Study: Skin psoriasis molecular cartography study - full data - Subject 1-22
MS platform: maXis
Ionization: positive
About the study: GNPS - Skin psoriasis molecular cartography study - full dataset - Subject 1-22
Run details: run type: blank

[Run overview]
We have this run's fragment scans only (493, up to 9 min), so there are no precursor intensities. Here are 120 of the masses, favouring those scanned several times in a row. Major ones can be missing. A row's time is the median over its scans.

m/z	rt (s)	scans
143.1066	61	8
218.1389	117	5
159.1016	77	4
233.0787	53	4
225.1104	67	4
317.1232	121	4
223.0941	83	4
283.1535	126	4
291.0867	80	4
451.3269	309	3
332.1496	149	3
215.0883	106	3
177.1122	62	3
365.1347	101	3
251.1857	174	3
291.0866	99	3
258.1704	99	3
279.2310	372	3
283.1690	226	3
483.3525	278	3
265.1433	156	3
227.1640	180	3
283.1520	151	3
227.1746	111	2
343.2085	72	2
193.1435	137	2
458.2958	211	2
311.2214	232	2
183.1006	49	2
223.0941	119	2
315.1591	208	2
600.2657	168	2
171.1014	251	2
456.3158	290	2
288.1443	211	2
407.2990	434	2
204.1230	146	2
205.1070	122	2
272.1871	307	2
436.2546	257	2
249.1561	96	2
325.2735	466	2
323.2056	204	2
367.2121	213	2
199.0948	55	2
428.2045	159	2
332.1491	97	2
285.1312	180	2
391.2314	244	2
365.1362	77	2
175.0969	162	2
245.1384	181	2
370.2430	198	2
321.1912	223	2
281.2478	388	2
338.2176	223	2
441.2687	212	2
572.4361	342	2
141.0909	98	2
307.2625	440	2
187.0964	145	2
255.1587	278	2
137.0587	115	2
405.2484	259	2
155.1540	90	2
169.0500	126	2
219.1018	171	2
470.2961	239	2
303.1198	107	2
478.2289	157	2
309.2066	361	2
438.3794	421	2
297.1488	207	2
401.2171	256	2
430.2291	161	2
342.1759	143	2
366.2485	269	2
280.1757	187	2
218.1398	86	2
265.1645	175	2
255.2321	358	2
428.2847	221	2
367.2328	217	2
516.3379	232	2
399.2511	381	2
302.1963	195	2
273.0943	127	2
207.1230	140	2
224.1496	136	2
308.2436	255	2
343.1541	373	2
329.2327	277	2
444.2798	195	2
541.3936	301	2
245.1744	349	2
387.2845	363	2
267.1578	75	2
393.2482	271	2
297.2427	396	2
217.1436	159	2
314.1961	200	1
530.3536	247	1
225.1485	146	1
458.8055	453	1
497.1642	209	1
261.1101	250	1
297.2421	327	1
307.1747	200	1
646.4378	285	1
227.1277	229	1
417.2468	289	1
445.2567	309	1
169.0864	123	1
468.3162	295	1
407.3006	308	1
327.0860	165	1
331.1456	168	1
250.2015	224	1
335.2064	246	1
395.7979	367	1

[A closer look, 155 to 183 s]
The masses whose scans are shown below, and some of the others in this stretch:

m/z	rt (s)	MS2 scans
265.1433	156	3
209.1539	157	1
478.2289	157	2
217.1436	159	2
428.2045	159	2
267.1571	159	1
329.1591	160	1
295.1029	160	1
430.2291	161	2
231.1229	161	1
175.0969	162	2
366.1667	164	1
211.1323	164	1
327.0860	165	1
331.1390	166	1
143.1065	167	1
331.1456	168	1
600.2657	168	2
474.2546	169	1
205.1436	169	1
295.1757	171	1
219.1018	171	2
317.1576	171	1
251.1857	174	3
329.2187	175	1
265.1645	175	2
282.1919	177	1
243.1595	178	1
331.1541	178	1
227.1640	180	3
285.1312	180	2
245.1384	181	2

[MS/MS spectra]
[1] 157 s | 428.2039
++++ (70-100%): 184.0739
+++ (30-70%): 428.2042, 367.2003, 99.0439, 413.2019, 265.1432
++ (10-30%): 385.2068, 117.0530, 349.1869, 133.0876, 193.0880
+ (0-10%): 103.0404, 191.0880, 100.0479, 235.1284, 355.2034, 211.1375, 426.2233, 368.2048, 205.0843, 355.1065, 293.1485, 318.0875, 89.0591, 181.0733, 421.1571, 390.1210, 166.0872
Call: Tentatively the lipid LPC 9:1;O2 (C17H34NO9P, [M+H]+). This scan alone may not settle the call.
Fragment ions:
- 89.0591 = C4H9O2+
- 99.0439 = C5H7O2+
- 133.0876 = C9H11N+•
- 166.0872 = C9H12NO2+
- 184.0739 = C5H15NO4P+
- 193.0880 = C14H11N+•
- 205.0843 = C12H13O3+
- 265.1432 = C15H21O4+
- 428.2042 = precursor

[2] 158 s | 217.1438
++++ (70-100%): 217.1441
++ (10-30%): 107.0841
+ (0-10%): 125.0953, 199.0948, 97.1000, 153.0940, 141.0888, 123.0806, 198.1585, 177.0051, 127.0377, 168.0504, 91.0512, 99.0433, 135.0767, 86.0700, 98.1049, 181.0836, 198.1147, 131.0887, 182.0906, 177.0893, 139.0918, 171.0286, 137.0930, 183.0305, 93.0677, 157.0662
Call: Ion formula probably C11H21O4+.

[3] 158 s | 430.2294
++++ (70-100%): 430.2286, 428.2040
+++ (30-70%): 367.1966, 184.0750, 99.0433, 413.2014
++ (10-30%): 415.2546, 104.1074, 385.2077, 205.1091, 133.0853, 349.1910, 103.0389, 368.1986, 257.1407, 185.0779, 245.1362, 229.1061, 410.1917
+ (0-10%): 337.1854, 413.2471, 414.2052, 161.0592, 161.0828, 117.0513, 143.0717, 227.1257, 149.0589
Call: Losses from the precursor: NH3 to 413.2014, CH3NO to 385.2077. Small ions: 104.1074 C5H14NO+, 103.0389 C4H7O3+. Often a marker: 104.1074 (choline); isomers are possible.

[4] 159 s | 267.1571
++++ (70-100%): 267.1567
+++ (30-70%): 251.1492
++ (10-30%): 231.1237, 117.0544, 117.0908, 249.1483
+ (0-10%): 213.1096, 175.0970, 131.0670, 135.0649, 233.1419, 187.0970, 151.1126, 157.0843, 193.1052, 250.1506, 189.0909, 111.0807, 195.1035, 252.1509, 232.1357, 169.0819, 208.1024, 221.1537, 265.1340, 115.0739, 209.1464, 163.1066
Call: Ion formula probably C15H23O4+. This scan alone may not settle the call.

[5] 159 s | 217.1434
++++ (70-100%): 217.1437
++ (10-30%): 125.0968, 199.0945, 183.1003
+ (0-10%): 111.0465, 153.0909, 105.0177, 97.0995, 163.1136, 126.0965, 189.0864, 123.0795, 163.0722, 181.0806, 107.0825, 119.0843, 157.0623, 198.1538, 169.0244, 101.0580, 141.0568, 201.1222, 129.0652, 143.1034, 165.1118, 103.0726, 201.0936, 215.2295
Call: Ion C11H21O4+, likely [M+H]+ of C11H20O4; structure open.

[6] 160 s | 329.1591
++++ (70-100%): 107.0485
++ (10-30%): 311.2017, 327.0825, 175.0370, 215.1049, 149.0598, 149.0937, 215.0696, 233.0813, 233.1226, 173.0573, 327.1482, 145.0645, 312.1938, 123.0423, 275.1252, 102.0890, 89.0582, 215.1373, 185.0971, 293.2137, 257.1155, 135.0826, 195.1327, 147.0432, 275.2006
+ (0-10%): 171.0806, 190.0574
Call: Ion formula probably C16H25O7+.

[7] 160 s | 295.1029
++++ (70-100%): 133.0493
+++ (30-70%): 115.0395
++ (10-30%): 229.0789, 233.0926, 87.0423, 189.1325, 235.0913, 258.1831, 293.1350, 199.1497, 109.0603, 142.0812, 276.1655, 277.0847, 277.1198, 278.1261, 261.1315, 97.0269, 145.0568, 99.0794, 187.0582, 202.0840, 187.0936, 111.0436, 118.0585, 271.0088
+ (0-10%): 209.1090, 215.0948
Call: Ion C11H19O9+, likely [M+H]+ of C11H18O9; structure open.

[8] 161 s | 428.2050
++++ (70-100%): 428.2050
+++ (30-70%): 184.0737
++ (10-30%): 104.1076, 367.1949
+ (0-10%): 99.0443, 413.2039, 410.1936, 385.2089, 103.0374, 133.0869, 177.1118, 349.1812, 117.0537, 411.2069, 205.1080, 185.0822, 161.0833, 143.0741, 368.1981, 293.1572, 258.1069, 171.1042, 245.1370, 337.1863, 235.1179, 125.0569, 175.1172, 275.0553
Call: Tentatively the lipid LPC 9:1;O2 (C17H34NO9P, [M+H]+).
Fragment ions:
- 99.0443 = C5H7O2+
- 104.1076 = C5H14NO+
- 117.0537 = C5H9O3+
- 133.0869 = C6H13O3+
- 177.1118 = C8H17O4+
- 184.0737 = C5H15NO4P+
- 205.1080 = C9H17O5+
- 410.1936 = C17H33NO8P+ (loss of H2O)
- 428.2050 = precursor

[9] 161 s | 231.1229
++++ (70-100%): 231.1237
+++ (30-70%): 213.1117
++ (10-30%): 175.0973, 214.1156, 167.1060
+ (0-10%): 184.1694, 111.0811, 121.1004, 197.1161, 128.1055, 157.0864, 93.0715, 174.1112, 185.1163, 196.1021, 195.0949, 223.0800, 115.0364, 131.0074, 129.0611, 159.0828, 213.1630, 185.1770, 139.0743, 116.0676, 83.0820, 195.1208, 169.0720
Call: Ion formula probably C11H19O5+.
Fragment ions:
- 111.0811 = C7H11O+ (loss of C4H8O4)
- 121.1004 = C9H13+ (loss of C2H6O5)
- 139.0743 = C8H11O2+ (loss of C3H8O3)
- 157.0864 = C8H13O3+ (loss of C3H6O2)
- 167.1060 = C10H15O2+ (loss of CH2O2 + H2O)
- 175.0973 = C8H15O4+ (loss of C3H4O)
- 185.1163 = C10H17O3+ (loss of CH2O2)
- 213.1117 = C11H17O4+ (loss of H2O)
- 231.1237 = precursor

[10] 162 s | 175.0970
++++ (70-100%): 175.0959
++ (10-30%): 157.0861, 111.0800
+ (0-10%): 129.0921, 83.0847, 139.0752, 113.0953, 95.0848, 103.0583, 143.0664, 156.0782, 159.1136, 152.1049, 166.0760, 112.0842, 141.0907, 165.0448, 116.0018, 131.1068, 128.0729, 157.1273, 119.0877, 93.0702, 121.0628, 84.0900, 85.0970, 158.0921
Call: Tentatively Suberic acid, O=C(O)CCCCCCC(=O)O or a related isomer (C8H14O4, [M+H]+). Class: Fatty Acyls.
Fragment ions:
- 83.0847 = C6H11+ (loss of C2H4O4)
- 95.0848 = C7H11+ (loss of CH4O4)
- 111.0800 = C7H11O+ (loss of CH2O2 + H2O)
- 113.0953 = C7H13O+ (loss of CH2O3)
- 129.0921 = C7H13O2+ (loss of CH2O2)
- 131.1068 = C7H15O2+ (loss of CO2)
- 139.0752 = C8H11O2+ (loss of 2 H2O)
- 157.0861 = C8H13O3+ (loss of H2O)
- 175.0959 = precursor
Possible structures for C8H14O4 [M+H]+ (probability):
- Suberic acid, O=C(O)CCCCCCC(=O)O, p=38%
- something else, p=62%

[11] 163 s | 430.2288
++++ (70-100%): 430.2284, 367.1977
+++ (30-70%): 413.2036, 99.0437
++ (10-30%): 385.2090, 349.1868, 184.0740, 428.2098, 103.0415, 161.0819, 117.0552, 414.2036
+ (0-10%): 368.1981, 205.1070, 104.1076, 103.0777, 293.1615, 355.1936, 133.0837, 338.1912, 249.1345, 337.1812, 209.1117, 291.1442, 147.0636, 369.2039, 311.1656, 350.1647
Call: Ion C17H36NO11+, likely [M+NH4]+ of C17H32O11; structure open.
Fragment ions:
- 99.0437 = C5H7O2+
- 117.0552 = C5H9O3+
- 161.0819 = C7H13O4+
- 205.1070 = C9H17O5+
- 249.1345 = C11H21O6+ (loss of C6H15NO5)
- 349.1868 = C16H29O8+
- 355.1936 = C15H31O9+ (loss of C2H5NO2)
- 367.1977 = C16H31O9+ (loss of CH5NO2)
- 385.2090 = C16H33O10+ (loss of CH3NO)
- 413.2036 = C17H33O11+ (loss of NH3)
- 430.2284 = precursor

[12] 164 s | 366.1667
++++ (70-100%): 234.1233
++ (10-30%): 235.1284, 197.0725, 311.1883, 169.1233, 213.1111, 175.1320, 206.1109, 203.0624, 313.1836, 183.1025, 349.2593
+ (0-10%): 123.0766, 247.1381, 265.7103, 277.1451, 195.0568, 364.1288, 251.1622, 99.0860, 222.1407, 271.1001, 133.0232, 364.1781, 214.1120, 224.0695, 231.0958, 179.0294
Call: Losses from the precursor: C5H8O4 to 234.1233. Small ions: 169.1233 C10H17O2+.

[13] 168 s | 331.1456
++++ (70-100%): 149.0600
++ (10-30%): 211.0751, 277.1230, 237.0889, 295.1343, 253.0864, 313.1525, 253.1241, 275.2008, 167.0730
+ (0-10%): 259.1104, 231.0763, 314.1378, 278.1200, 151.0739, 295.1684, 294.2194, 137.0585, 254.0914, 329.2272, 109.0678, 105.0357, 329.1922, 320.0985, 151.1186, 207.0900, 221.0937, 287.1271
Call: No confident match or formula.

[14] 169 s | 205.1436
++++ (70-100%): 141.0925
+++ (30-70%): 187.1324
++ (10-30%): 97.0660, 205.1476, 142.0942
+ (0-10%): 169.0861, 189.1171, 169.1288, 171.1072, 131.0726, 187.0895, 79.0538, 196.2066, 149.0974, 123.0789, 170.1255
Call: Composition C10H21O4+; not identified further. This scan alone may not settle the call.

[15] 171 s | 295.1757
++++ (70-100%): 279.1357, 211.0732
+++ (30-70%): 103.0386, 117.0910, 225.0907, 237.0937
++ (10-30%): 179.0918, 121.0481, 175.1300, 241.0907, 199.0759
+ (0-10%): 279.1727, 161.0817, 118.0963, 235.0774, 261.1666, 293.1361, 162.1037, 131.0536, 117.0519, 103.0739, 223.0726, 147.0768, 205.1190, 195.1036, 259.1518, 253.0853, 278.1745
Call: Composition C13H27O7+; not identified further. This scan alone may not settle the call. Much of the strong signal is not assigned to this ion.

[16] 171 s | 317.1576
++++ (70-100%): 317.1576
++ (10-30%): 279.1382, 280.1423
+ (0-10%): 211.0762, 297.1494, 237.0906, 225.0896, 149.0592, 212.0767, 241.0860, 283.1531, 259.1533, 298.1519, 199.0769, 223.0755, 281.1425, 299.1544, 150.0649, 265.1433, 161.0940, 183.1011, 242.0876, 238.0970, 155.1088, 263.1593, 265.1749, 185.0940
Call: Likely metal adduct ion.

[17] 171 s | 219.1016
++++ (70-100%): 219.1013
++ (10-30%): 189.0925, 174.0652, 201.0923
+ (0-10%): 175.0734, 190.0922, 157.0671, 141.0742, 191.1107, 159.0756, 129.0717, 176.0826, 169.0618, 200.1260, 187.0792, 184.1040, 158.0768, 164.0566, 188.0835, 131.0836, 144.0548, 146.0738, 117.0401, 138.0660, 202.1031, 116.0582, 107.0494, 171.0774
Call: Composition C13H15O3+; not identified further. This scan alone may not settle the call.

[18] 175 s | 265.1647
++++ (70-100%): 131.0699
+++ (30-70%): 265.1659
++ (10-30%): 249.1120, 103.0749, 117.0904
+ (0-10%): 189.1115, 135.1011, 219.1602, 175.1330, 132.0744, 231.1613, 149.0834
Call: Composition C12H25O6+; not identified further.
Fragment ions:
- 103.0749 = C5H11O2+ (loss of C7H14O4)
- 117.0904 = C6H13O2+ (loss of C6H12O4)
- 131.0699 = C6H11O3+ (loss of C6H14O3)
- 135.1011 = C6H15O3+ (loss of C6H10O3)
- 175.1330 = C9H19O3+ (loss of C3H6O3)
- 189.1115 = C9H17O4+ (loss of C3H8O2)
- 219.1602 = C11H23O4+ (loss of CH2O2)
- 265.1659 = precursor

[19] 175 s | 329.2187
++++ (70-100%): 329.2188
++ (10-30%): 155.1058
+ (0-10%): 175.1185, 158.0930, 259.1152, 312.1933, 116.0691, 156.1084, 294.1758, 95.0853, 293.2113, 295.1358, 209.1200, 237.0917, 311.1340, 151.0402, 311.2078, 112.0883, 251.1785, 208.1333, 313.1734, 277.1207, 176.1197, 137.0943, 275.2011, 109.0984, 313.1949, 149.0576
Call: Ion C15H29N4O4+, likely [M+H]+ of C15H28N4O4; structure open.
Fragment ions:
- 95.0853 = C7H11+
- 155.1058 = C9H15O2+ (loss of C6H14N4O2)
- 158.0930 = C6H12N3O2+ (loss of C9H17NO2)
- 175.1185 = C6H15N4O2+ (loss of C9H14O2)
- 208.1333 = C12H18NO2+ (loss of C3H11N3O2)
- 311.2078 = C15H27N4O3+ (loss of H2O)
- 312.1933 = C15H26N3O4+ (loss of NH3)
- 329.2188 = precursor

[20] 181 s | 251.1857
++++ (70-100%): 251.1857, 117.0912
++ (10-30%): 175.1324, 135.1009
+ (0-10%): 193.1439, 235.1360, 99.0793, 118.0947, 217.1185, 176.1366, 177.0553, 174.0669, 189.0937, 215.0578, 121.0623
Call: Ion C12H27O5+, likely [M+H]+ of C12H26O5; structure open.
Fragment ions:
- 99.0793 = C6H11O+
- 117.0912 = C6H13O2+ (loss of C6H14O3)
- 135.1009 = C6H15O3+ (loss of C6H12O2)
- 175.1324 = C9H19O3+ (loss of C3H8O2)
- 193.1439 = C9H21O4+ (loss of C3H6O)
- 251.1857 = precursor
Possible structures for C12H26O5 [M+H]+ (probability):
- CC(O)COCC(C)OC(C)COCC(C)O, p=29%
- Tetrapropylene glycol, CC(O)COC(C)COC(C)COC(C)CO, p=18%
- CC(O)COC(C)COCC(C)OCC(C)O, p=17%
- 1-[2-[2-(2-hydroxypropoxy)propoxy]propoxy]propan-2-ol, CC(O)COCC(C)OCC(C)OCC(C)O, p=9%
- 3-[3-[3-(3-hydroxypropoxy)propoxy]propoxy]propan-1-ol, OCCCOCCCOCCCOCCCO, p=9%
- something else, p=18%

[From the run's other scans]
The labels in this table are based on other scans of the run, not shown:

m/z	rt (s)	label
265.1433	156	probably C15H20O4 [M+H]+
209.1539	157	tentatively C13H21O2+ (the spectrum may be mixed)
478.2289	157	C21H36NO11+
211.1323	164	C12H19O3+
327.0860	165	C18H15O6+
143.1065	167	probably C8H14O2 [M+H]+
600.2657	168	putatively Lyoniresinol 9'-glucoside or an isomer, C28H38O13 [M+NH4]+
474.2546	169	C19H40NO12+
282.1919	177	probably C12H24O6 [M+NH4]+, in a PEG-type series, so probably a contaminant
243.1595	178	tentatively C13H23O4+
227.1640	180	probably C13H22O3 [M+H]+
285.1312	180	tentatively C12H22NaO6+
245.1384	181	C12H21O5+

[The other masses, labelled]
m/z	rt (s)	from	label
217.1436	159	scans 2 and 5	probably C11H20O4 [M+H]+
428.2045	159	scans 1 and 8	tentatively LPC 9:1;O2, C17H34NO9P [M+H]+
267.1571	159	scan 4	tentatively C15H23O4+
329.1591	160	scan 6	tentatively C16H25O7+
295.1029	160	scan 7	probably C11H18O9 [M+H]+
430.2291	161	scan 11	probably C17H32O11 [M+NH4]+
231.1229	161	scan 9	tentatively C11H19O5+
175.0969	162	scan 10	tentatively Suberic acid or an isomer, C8H14O4 [M+H]+
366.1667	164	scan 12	not assigned
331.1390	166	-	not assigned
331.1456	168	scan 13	not assigned
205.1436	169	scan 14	probably C10H21O4+
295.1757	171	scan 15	probably C13H27O7+ (the spectrum may be mixed)
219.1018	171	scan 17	probably C13H15O3+
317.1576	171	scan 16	probably a metal adduct ion
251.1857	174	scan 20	probably C12H26O5 [M+H]+
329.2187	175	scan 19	probably C15H28N4O4 [M+H]+
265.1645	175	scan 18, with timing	probably [M+H]+ of the molecule that gives 282.1919 (C12H24O6), in a PEG-type series, so probably a contaminant
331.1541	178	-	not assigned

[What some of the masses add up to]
- At 177 s, 2 masses probably come from one molecule, C12H24O6, in a PEG-type series, so probably a contaminant: 282.1919 [M+NH4]+ and 265.1645 [M+H]+.